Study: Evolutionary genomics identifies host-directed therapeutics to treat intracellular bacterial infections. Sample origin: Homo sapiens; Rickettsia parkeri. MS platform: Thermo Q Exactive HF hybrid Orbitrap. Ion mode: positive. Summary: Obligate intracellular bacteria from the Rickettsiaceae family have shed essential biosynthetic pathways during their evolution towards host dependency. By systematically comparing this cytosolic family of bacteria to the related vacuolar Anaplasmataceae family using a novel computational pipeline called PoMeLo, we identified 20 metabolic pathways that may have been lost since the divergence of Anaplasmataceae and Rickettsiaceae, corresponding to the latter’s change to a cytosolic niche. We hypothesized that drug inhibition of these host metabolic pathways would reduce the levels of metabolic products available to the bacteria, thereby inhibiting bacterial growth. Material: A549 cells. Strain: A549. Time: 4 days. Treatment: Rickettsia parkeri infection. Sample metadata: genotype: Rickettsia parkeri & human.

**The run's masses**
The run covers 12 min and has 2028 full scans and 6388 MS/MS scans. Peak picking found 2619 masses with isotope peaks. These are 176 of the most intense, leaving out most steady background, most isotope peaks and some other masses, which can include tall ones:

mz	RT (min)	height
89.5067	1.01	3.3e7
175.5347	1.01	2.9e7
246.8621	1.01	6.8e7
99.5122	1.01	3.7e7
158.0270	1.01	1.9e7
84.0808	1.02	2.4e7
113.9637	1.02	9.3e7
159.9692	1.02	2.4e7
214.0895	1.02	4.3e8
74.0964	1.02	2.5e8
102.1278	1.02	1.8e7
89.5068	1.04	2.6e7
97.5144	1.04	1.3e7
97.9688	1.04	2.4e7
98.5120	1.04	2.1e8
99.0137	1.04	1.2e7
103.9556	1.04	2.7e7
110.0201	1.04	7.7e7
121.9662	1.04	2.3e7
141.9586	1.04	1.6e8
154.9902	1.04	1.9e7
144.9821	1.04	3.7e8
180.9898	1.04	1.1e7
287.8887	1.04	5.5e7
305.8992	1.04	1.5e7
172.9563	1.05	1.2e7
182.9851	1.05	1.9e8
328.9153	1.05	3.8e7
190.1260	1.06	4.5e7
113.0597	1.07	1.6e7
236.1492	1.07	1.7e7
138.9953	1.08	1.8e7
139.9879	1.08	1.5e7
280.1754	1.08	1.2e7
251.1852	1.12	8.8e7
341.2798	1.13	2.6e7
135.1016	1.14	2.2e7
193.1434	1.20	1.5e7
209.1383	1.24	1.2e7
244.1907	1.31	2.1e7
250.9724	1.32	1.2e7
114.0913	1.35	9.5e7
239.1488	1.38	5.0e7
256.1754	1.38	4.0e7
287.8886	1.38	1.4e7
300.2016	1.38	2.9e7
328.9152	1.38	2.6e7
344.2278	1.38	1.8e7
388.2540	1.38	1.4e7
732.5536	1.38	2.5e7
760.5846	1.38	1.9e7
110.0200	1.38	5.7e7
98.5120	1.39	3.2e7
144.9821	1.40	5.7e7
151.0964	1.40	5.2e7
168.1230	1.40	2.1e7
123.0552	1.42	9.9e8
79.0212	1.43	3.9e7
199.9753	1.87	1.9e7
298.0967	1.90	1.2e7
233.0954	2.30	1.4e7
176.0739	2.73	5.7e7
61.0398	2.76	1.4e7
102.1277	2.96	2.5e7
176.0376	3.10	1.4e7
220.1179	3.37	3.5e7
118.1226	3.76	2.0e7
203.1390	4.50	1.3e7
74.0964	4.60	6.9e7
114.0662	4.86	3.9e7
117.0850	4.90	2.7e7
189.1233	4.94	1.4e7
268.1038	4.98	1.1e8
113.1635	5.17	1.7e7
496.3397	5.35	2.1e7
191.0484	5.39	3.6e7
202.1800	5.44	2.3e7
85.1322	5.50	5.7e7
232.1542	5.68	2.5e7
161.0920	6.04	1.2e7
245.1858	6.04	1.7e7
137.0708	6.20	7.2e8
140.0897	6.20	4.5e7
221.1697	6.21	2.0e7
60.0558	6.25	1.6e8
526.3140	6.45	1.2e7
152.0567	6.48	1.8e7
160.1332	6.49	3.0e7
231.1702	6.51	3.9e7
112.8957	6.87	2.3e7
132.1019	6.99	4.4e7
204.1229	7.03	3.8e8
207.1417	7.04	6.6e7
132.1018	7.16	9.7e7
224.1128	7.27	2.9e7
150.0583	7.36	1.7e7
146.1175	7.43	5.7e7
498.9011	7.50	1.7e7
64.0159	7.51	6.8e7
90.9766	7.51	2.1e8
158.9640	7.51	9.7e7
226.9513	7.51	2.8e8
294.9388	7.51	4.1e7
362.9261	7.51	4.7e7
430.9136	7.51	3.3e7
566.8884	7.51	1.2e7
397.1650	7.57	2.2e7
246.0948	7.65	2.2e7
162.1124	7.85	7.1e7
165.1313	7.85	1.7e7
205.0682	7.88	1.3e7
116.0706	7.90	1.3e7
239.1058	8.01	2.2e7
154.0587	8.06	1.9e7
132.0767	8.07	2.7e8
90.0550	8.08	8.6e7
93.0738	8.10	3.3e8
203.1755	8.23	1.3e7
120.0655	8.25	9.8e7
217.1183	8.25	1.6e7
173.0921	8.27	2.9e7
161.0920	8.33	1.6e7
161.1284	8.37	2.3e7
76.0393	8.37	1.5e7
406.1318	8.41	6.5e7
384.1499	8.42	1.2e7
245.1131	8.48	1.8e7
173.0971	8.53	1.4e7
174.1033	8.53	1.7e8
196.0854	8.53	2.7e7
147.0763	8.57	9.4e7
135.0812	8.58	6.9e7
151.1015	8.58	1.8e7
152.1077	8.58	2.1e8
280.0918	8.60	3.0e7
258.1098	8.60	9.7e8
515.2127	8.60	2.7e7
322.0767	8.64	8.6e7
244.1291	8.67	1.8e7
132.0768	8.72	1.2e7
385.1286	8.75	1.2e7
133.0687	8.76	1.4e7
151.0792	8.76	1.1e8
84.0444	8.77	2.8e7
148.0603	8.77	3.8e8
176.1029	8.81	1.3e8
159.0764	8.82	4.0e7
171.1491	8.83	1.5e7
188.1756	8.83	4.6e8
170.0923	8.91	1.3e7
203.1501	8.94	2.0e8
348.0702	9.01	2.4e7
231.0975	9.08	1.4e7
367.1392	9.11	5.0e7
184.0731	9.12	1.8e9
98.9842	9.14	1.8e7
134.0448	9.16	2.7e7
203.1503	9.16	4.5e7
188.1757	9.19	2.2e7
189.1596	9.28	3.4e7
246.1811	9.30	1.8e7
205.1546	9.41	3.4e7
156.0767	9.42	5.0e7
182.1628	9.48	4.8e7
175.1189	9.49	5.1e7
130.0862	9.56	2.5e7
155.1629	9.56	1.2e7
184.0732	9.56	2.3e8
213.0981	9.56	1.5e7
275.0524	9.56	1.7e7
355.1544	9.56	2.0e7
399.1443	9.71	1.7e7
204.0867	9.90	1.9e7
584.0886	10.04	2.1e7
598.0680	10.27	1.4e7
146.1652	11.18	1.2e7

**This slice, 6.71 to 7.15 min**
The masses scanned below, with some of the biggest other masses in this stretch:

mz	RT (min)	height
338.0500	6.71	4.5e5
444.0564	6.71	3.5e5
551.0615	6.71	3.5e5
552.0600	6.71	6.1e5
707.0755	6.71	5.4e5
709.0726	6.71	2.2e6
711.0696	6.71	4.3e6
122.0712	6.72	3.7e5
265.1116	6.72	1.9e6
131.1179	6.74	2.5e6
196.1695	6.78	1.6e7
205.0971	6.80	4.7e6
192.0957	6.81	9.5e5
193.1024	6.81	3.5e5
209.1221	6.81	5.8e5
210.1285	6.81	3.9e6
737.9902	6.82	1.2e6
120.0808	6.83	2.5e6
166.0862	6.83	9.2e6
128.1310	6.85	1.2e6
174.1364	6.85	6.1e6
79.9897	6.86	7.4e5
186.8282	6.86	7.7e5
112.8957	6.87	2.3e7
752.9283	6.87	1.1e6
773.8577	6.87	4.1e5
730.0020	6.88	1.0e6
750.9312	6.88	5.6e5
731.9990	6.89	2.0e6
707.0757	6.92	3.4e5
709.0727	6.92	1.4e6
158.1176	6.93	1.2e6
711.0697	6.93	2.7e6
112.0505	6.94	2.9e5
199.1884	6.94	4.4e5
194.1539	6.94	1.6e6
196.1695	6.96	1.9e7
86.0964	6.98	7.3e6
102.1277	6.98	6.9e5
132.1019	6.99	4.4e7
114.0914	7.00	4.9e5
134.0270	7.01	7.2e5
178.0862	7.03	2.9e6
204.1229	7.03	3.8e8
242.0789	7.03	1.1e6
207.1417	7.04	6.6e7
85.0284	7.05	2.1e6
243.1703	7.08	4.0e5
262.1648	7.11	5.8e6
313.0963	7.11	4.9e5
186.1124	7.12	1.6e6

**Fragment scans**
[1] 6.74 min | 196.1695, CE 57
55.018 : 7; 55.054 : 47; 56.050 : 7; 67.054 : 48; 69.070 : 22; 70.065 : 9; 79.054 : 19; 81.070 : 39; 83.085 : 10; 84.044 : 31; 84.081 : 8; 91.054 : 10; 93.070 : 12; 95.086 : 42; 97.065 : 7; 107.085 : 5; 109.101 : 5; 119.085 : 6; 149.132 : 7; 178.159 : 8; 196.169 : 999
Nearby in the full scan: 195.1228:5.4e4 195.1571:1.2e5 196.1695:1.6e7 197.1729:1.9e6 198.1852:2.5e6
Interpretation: Likely formula C12H21NO ([M+H]+, ion C12H22NO+). (p = 0.75).
Possible structures for C12H21NO [M+H]+ (probability): 0.16 5-[(E)-oct-1-enyl]pyrrolidin-2-one, CCCCCCC=CC1CCC(=O)N1 | 0.84 something else
Peak assignments: 55.018 C3H3O+ | 55.054 C4H7+ | 56.050 C3H6N+ | 67.054 C5H7+ | 69.070 C5H9+ | 70.065 C4H8N+ | 79.054 C6H7+ | 81.070 C6H9+ | 83.085 C6H11+ | 84.044 C4H6NO+ | 84.081 C5H10N+ | 91.054 C7H7+ | 93.070 C7H9+ | 95.086 C7H11+ | 97.065 C6H9O+ (C6H13N lost) | 107.085 C8H11+ (C4H11NO lost) | 109.101 C8H13+ (C4H9NO lost) | 119.085 C9H11+ | 149.132 C11H17+ (CH5NO lost) | 178.159 C12H20N+ (H2O lost) | 196.169 precursor

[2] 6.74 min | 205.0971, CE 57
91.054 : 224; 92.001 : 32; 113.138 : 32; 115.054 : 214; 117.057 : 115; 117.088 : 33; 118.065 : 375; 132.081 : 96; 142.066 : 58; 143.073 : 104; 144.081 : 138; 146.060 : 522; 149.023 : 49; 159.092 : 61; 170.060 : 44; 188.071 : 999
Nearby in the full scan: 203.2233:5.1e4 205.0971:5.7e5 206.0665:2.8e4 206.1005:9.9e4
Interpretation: C11H12N2O2, seen as [M+H]+. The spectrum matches Tryptophan, NC(Cc1c[nH]c2ccccc12)C(=O)O (MSI level 2).
Peak assignments: 91.054 C7H7+ | 115.054 C9H7+ (C2H6N2O2 lost) | 117.057 C8H7N+• | 118.065 C8H8N+ (C3H5NO2 lost) | 132.081 C9H10N+ (C2H3NO2 lost) | 142.066 C10H8N+ (CH5NO2 lost) | 143.073 C10H9N+• | 144.081 C10H10N+ (CH3NO2 lost) | 146.060 C9H8NO+ (C2H5NO lost) | 159.092 C10H11N2+ tryptophan immonium | 170.060 C11H8NO+ (H2O + NH3 lost) | 188.071 C11H10NO2+ (NH3 lost)

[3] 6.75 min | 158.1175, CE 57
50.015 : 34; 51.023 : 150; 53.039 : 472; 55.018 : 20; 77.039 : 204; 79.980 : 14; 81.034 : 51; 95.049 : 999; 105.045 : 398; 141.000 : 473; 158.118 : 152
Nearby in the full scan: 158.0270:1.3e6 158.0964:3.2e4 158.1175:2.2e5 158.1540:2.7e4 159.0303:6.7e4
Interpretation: The ion is C8H16NO2+. (p = 0.98).
Peak assignments: 51.023 C4H3+ | 53.039 C4H5+ | 77.039 C6H5+ | 81.034 C5H5O+ | 95.049 C6H7O+ | 158.118 precursor

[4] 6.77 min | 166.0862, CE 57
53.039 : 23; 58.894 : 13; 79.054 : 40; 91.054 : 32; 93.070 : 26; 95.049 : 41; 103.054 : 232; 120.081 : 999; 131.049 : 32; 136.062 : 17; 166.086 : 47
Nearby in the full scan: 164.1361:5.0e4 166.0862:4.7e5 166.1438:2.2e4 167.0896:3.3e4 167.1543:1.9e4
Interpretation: [M+H]+, C9H11NO2, NC(Cc1ccccc1)C(=O)O, Phenylalanine [level 2] Regioisomers cannot be ruled out by MS2.
Peak assignments: 79.054 C6H7+ (C3H5NO2 lost) | 91.054 C7H7+ (C2H5NO2 lost) | 93.070 C7H9+ (C2H3NO2 lost) | 103.054 C8H7+ (CH5NO2 lost) | 120.081 C8H10N+ (CH2O2 lost) | 131.049 C9H7O+ (H2O + NH3 lost) | 166.086 precursor

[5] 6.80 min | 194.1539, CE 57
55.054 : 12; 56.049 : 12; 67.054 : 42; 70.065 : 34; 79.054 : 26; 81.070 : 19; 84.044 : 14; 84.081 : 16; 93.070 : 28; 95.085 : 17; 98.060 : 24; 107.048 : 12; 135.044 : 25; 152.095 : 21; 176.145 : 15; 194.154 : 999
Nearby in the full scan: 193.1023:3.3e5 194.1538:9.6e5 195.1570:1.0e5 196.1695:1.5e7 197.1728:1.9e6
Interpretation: Likely formula C12H19NO ([M+H]+, ion C12H20NO+). (p = 0.72).
Possible structures for C12H19NO [M+H]+ (probability): 0.16 1-azatricyclo[7.3.1.05,13]tridecan-2-one, O=C1CCC2CCCC3CCCN1C32 | 0.84 something else
Peak assignments: 55.054 C4H7+ | 56.049 C3H6N+ | 67.054 C5H7+ | 70.065 C4H8N+ | 79.054 C6H7+ | 81.070 C6H9+ | 84.044 C4H6NO+ | 84.081 C5H10N+ | 93.070 C7H9+ | 95.085 C7H11+ (C5H9NO lost) | 98.060 C5H8NO+ (C7H12 lost) | 107.048 C7H7O+ (C5H13N lost) | 194.154 precursor

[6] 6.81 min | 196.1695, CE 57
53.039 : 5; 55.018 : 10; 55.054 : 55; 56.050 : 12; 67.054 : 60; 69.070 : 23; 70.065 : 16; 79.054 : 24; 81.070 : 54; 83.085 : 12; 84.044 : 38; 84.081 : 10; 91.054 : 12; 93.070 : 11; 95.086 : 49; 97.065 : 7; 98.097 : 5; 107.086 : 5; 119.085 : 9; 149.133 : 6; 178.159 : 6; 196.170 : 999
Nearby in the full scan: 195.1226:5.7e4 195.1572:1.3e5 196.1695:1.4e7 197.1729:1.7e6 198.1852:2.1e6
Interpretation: Likely formula C12H21NO ([M+H]+, ion C12H22NO+). (p = 0.75).
Possible structures for C12H21NO [M+H]+ (probability): 0.16 5-[(E)-oct-1-enyl]pyrrolidin-2-one, CCCCCCC=CC1CCC(=O)N1 | 0.84 something else
Peak assignments: 53.039 C4H5+ | 55.018 C3H3O+ | 55.054 C4H7+ | 56.050 C3H6N+ | 67.054 C5H7+ | 69.070 C5H9+ | 70.065 C4H8N+ | 79.054 C6H7+ | 81.070 C6H9+ | 83.085 C6H11+ | 84.044 C4H6NO+ | 84.081 C5H10N+ | 91.054 C7H7+ | 93.070 C7H9+ | 95.086 C7H11+ | 97.065 C6H9O+ (C6H13N lost) | 98.097 C6H12N+ (C6H10O lost) | 107.086 C8H11+ (C4H11NO lost) | 119.085 C9H11+ | 149.133 C11H17+ (CH5NO lost) | 178.159 C12H20N+ (H2O lost) | 196.170 precursor

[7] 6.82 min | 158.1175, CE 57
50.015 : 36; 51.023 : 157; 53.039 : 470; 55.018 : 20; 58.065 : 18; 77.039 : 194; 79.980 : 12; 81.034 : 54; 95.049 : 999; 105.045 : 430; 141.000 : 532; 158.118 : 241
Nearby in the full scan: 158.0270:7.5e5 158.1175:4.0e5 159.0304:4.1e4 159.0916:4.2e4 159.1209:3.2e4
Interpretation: The ion is C8H16NO2+. (p = 0.98).
Peak assignments: 51.023 C4H3+ | 53.039 C4H5+ | 77.039 C6H5+ | 81.034 C5H5O+ | 95.049 C6H7O+ | 158.118 precursor

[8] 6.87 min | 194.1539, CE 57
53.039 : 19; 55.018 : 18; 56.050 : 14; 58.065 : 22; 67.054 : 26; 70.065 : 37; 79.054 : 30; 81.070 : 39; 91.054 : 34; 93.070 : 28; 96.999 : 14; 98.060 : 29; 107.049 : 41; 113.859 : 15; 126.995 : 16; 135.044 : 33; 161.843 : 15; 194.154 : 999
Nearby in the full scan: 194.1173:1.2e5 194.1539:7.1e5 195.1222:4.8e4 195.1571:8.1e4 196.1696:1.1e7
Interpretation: Likely formula C12H19NO ([M+H]+, ion C12H20NO+). (p = 0.72).
Possible structures for C12H19NO [M+H]+ (probability): 0.16 1-azatricyclo[7.3.1.05,13]tridecan-2-one, O=C1CCC2CCCC3CCCN1C32 | 0.84 something else
Peak assignments: 53.039 C4H5+ | 55.018 C3H3O+ | 56.050 C3H6N+ | 58.065 C3H8N+ | 67.054 C5H7+ | 70.065 C4H8N+ | 79.054 C6H7+ | 81.070 C6H9+ | 91.054 C7H7+ | 93.070 C7H9+ | 98.060 C5H8NO+ (C7H12 lost) | 107.049 C7H7O+ (C5H13N lost) | 194.154 precursor

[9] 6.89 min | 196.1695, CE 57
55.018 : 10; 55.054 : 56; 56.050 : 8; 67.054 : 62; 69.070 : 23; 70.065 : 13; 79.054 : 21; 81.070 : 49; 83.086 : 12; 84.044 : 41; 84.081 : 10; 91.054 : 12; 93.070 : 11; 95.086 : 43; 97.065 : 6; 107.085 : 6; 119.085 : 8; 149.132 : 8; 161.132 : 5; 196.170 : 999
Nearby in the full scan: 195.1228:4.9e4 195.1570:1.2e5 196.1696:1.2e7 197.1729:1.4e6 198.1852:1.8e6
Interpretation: Likely formula C12H21NO ([M+H]+, ion C12H22NO+). (p = 0.75).
Possible structures for C12H21NO [M+H]+ (probability): 0.17 5-[(E)-oct-1-enyl]pyrrolidin-2-one, CCCCCCC=CC1CCC(=O)N1 | 0.83 something else
Peak assignments: 55.018 C3H3O+ | 55.054 C4H7+ | 56.050 C3H6N+ | 67.054 C5H7+ | 69.070 C5H9+ | 70.065 C4H8N+ | 79.054 C6H7+ | 81.070 C6H9+ | 83.086 C6H11+ | 84.044 C4H6NO+ | 84.081 C5H10N+ | 91.054 C7H7+ | 93.070 C7H9+ | 95.086 C7H11+ | 97.065 C6H9O+ (C6H13N lost) | 107.085 C8H11+ (C4H11NO lost) | 119.085 C9H11+ | 149.132 C11H17+ (CH5NO lost) | 161.132 C12H17+ (H2O + NH3 lost) | 196.170 precursor

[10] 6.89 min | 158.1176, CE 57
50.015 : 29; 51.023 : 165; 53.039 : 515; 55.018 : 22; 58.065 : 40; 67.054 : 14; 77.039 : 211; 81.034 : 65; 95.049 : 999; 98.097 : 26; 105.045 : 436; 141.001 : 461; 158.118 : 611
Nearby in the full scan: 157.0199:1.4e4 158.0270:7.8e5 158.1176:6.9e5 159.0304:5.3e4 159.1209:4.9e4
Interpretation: The ion is C8H16NO2+. (p = 0.98).
Peak assignments: 51.023 C4H3+ | 53.039 C4H5+ | 77.039 C6H5+ | 81.034 C5H5O+ | 95.049 C6H7O+ | 158.118 precursor

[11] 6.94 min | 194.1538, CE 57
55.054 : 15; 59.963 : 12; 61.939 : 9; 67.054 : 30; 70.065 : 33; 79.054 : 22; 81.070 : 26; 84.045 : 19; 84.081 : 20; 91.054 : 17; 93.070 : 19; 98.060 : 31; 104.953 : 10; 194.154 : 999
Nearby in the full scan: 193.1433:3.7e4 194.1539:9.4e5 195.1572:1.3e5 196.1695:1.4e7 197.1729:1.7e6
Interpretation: Likely formula C12H19NO ([M+H]+, ion C12H20NO+). (p = 0.83).
Possible structures for C12H19NO [M+H]+ (probability): 0.15 1-azatricyclo[7.3.1.05,13]tridecan-2-one, O=C1CCC2CCCC3CCCN1C32 | 0.06 4-methyl-9-azatricyclo[7.3.0.03,5]dodecan-8-one, CC1C2CCC(=O)N3CCCC3CC12 | 0.05 C=CCC1CCCC(=O)N2CCCC12 | 0.74 something else
Peak assignments: 55.054 C4H7+ | 67.054 C5H7+ | 70.065 C4H8N+ | 79.054 C6H7+ | 81.070 C6H9+ | 84.045 C4H6NO+ | 84.081 C5H10N+ | 91.054 C7H7+ | 93.070 C7H9+ | 98.060 C5H8NO+ (C7H12 lost) | 194.154 precursor

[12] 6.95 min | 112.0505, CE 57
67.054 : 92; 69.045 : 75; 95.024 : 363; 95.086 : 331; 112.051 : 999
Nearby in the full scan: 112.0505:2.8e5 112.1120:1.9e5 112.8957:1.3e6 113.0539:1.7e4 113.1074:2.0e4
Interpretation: [M+H]+ of C4H5N3O; a weak lead is Cytosine, N=c1ccnc(O)[nH]1 or something close to it. (p = 0.53).
Possible structures for C4H5N3O [M+H]+ (probability): 0.35 Cytosine, N=c1ccnc(O)[nH]1 | 0.04 4-methanimidoyl-1,3-dihydroimidazol-2-one, N=Cc1c[nH]c(=O)[nH]1 | 0.04 Isocytosine, Nc1nc(=O)cc[nH]1 | 0.57 something else
Peak assignments: 69.045 C3H5N2+ (HNCO lost) | 95.024 C4H3N2O+ (NH3 lost) | 112.051 precursor

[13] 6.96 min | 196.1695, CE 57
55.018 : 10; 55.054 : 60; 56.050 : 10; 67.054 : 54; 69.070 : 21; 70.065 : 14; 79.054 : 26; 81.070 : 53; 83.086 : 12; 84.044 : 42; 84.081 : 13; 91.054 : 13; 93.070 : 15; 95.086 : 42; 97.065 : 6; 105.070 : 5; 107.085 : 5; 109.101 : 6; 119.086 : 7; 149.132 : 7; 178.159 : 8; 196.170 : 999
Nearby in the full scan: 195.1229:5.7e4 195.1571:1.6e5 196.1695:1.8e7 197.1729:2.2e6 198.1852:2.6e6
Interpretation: Likely formula C12H21NO ([M+H]+, ion C12H22NO+). (p = 0.75).
Possible structures for C12H21NO [M+H]+ (probability): 0.16 5-[(E)-oct-1-enyl]pyrrolidin-2-one, CCCCCCC=CC1CCC(=O)N1 | 0.84 something else
Peak assignments: 55.018 C3H3O+ | 55.054 C4H7+ | 56.050 C3H6N+ | 67.054 C5H7+ | 69.070 C5H9+ | 70.065 C4H8N+ | 79.054 C6H7+ | 81.070 C6H9+ | 83.086 C6H11+ | 84.044 C4H6NO+ | 84.081 C5H10N+ | 91.054 C7H7+ | 93.070 C7H9+ | 95.086 C7H11+ | 97.065 C6H9O+ (C6H13N lost) | 105.070 C8H9+ | 107.085 C8H11+ (C4H11NO lost) | 109.101 C8H13+ (C4H9NO lost) | 119.086 C9H11+ | 149.132 C11H17+ (CH5NO lost) | 178.159 C12H20N+ (H2O lost) | 196.170 precursor

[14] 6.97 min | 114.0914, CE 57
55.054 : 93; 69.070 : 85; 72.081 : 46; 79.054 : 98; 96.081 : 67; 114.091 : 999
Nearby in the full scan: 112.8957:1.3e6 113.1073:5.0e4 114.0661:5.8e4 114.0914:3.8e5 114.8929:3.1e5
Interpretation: The ion is C6H12NO+. (p = 1.00).
Peak assignments: 55.054 C4H7+ (C2H5NO lost) | 69.070 C5H9+ (CH3NO lost) | 72.081 C4H10N+ (C2H2O lost) | 79.054 C6H7+ (H2O + NH3 lost) | 96.081 C6H10N+ (H2O lost) | 114.091 precursor

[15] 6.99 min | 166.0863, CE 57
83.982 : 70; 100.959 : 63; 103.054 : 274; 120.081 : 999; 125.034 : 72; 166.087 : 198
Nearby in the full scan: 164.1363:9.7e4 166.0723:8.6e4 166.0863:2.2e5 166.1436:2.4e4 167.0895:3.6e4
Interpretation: Likely formula C9H11NO2 ([M+H]+, ion C9H12NO2+). (p = 0.97).
Possible structures for C9H11NO2 [M+H]+ (probability): 0.32 Phenylalanine, NC(Cc1ccccc1)C(=O)O | 0.68 something else
Peak assignments: 103.054 C8H7+ (CH5NO2 lost) | 120.081 C8H10N+ (CH2O2 lost) | 166.087 precursor

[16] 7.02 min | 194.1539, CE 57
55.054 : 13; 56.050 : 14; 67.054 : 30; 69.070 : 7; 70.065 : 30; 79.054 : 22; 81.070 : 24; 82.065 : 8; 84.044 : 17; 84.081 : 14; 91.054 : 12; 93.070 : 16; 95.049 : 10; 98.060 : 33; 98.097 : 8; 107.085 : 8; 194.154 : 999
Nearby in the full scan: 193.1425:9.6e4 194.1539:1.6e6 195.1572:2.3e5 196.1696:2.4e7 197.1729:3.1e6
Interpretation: Likely formula C12H19NO ([M+H]+, ion C12H20NO+). (p = 0.85).
Possible structures for C12H19NO [M+H]+ (probability): 0.15 1-azatricyclo[7.3.1.05,13]tridecan-2-one, O=C1CCC2CCCC3CCCN1C32 | 0.06 4-methyl-9-azatricyclo[7.3.0.03,5]dodecan-8-one, CC1C2CCC(=O)N3CCCC3CC12 | 0.05 C=CCC1CCCC(=O)N2CCCC12 | 0.74 something else
Peak assignments: 55.054 C4H7+ | 56.050 C3H6N+ | 67.054 C5H7+ | 69.070 C5H9+ | 70.065 C4H8N+ | 79.054 C6H7+ | 81.070 C6H9+ | 82.065 C5H8N+ | 84.044 C4H6NO+ | 84.081 C5H10N+ | 91.054 C7H7+ | 93.070 C7H9+ | 95.049 C6H7O+ (C6H13N lost) | 98.060 C5H8NO+ (C7H12 lost) | 98.097 C6H12N+ (C6H8O lost) | 107.085 C8H11+ (C4H9NO lost) | 194.154 precursor

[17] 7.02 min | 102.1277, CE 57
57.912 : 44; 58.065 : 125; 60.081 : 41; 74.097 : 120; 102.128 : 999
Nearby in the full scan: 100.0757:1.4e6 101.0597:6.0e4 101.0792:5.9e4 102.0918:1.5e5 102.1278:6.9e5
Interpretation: Likely formula C6H15N ([M+H]+, ion C6H16N+). (p = 0.92).
Possible structures for C6H15N [M+H]+ (probability): 0.35 Triethylamine, CCN(CC)CC | 0.19 hexylamine, CCCCCCN | 0.07 1,3-Dimethylbutylamine, CC(C)CC(C)N | 0.03 Dipropylamine, CCCNCCC | 0.03 N-ethyl-N-methylpropan-2-amine, CCN(C)C(C)C | 0.33 something else
Peak assignments: 58.065 C3H8N+ (C3H8 lost) | 60.081 C3H10N+ (C3H6 lost) | 74.097 C4H12N+ (C2H4 lost) | 102.128 precursor

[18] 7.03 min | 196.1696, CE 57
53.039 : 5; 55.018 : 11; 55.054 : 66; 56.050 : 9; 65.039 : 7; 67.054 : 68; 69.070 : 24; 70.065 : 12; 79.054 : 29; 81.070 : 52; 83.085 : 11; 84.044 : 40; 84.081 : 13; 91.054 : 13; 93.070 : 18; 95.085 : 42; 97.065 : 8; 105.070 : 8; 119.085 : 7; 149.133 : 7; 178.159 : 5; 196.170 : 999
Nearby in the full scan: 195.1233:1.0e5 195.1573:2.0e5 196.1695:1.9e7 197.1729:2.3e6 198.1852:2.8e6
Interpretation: Likely formula C12H21NO ([M+H]+, ion C12H22NO+). (p = 0.75).
Possible structures for C12H21NO [M+H]+ (probability): 0.16 5-[(E)-oct-1-enyl]pyrrolidin-2-one, CCCCCCC=CC1CCC(=O)N1 | 0.84 something else
Peak assignments: 53.039 C4H5+ | 55.018 C3H3O+ | 55.054 C4H7+ | 56.050 C3H6N+ | 65.039 C5H5+ | 67.054 C5H7+ | 69.070 C5H9+ | 70.065 C4H8N+ | 79.054 C6H7+ | 81.070 C6H9+ | 83.085 C6H11+ | 84.044 C4H6NO+ | 84.081 C5H10N+ | 91.054 C7H7+ | 93.070 C7H9+ | 95.085 C7H11+ | 97.065 C6H9O+ (C6H13N lost) | 105.070 C8H9+ | 119.085 C9H11+ | 149.133 C11H17+ (CH5NO lost) | 178.159 C12H20N+ (H2O lost) | 196.170 precursor

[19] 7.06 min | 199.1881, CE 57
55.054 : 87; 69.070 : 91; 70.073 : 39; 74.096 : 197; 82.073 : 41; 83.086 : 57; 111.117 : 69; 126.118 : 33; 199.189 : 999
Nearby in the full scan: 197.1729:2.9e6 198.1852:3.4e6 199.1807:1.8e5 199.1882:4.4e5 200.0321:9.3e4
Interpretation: Small ions: 74.096 C4H12N+.

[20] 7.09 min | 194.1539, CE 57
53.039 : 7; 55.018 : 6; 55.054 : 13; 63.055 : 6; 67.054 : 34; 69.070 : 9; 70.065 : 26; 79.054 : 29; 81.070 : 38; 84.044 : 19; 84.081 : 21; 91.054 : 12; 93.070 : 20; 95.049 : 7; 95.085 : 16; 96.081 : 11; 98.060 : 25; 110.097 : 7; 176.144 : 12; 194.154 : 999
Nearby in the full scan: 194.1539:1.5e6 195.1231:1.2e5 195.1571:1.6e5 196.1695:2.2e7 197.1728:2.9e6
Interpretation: Likely formula C12H19NO ([M+H]+, ion C12H20NO+). (p = 0.86).
Possible structures for C12H19NO [M+H]+ (probability): 0.15 1-azatricyclo[7.3.1.05,13]tridecan-2-one, O=C1CCC2CCCC3CCCN1C32 | 0.06 4-methyl-9-azatricyclo[7.3.0.03,5]dodecan-8-one, CC1C2CCC(=O)N3CCCC3CC12 | 0.05 C=CCC1CCCC(=O)N2CCCC12 | 0.74 something else
Peak assignments: 53.039 C4H5+ | 55.018 C3H3O+ | 55.054 C4H7+ | 67.054 C5H7+ | 69.070 C5H9+ | 70.065 C4H8N+ | 79.054 C6H7+ | 81.070 C6H9+ | 84.044 C4H6NO+ | 84.081 C5H10N+ | 91.054 C7H7+ | 93.070 C7H9+ | 95.049 C6H7O+ (C6H13N lost) | 95.085 C7H11+ (C5H9NO lost) | 96.081 C6H10N+ (C6H10O lost) | 98.060 C5H8NO+ (C7H12 lost) | 110.097 C7H12N+ (C5H8O lost) | 176.144 C12H18N+ (H2O lost) | 194.154 precursor

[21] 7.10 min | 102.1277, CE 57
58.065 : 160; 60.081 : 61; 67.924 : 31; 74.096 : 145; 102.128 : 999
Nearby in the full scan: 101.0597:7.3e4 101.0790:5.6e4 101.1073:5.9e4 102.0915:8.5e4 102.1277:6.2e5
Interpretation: Likely formula C6H15N ([M+H]+, ion C6H16N+). (p = 0.82).
Possible structures for C6H15N [M+H]+ (probability): 0.35 Triethylamine, CCN(CC)CC | 0.20 hexylamine, CCCCCCN | 0.06 1,3-Dimethylbutylamine, CC(C)CC(C)N | 0.03 4-methylpentan-1-amine, CC(C)CCCN | 0.36 something else
Peak assignments: 58.065 C3H8N+ (C3H8 lost) | 60.081 C3H10N+ (C3H6 lost) | 74.096 C4H12N+ (C2H4 lost) | 102.128 precursor

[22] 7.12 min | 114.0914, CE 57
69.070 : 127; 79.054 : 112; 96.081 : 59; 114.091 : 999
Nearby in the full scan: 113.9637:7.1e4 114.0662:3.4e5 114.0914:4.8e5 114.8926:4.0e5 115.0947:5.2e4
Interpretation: Likely formula C6H11NO ([M+H]+, ion C6H12NO+). (p = 0.88) The spectrum may be mixed.
Possible structures for C6H11NO [M+H]+ (probability): 0.35 Caprolactam, OC1=NCCCCC1 | 0.65 something else
Peak assignments: 69.070 C5H9+ (CH3NO lost) | 79.054 C6H7+ (H2O + NH3 lost) | 96.081 C6H10N+ (H2O lost) | 114.091 precursor

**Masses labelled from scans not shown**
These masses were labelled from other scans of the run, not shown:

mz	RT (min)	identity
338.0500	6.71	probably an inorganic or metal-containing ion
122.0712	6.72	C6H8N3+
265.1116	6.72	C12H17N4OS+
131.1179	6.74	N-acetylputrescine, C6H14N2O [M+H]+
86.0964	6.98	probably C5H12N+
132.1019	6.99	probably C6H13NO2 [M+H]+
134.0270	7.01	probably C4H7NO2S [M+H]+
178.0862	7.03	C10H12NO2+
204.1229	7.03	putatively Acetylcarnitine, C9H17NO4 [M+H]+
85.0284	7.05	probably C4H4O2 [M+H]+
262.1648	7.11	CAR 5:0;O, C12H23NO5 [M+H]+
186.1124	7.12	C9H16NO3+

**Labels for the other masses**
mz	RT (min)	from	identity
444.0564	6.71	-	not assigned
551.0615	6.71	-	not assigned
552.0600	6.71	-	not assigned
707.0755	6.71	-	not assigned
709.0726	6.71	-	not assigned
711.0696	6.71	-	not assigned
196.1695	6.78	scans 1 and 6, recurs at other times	probably C12H21NO [M+H]+ (perhaps background, or a peak's tail)
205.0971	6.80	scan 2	putatively Tryptophan, C11H12N2O2 [M+H]+
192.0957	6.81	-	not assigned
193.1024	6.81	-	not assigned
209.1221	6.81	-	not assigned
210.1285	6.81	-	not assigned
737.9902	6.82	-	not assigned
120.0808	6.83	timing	probably an in-source fragment of the molecule that gives 166.0862 (putatively Phenylalanine)
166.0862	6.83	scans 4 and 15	putatively Phenylalanine, C9H11NO2 [M+H]+
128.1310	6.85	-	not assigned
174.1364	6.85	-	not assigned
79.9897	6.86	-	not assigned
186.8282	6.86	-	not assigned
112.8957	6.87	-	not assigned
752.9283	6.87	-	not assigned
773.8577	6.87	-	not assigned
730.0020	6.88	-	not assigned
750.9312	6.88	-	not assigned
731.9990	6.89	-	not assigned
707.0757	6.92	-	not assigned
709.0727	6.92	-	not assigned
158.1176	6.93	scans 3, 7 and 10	C8H16NO2+
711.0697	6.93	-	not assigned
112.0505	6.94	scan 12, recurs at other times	tentatively Cytosine or an isomer, C4H5N3O [M+H]+ (perhaps background, or a peak's tail)
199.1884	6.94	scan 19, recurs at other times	not assigned (perhaps background, or a peak's tail)
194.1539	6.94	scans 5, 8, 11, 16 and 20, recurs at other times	probably C12H19NO [M+H]+ (perhaps background, or a peak's tail)
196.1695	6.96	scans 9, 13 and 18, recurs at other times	probably C12H21NO [M+H]+ (perhaps background, or a peak's tail)
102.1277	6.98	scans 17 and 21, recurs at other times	probably C6H15N [M+H]+ (perhaps background, or a peak's tail)
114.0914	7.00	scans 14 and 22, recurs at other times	probably C6H11NO [M+H]+ (the spectrum may be mixed) (perhaps background, or a peak's tail)
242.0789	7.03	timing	probably [M+K]+ of the molecule that gives 204.1229 (putatively Acetylcarnitine)
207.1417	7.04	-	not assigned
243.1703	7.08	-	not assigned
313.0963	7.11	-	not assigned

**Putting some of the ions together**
- At 6.83 min, 2 masses probably come from one molecule, putatively Phenylalanine (C9H11NO2): 166.0862 [M+H]+ and 120.0808 fragment.
- At 7.03 min, 2 masses probably come from one molecule, putatively Acetylcarnitine (C9H17NO4): 204.1229 [M+H]+ and 242.0789 [M+K]+.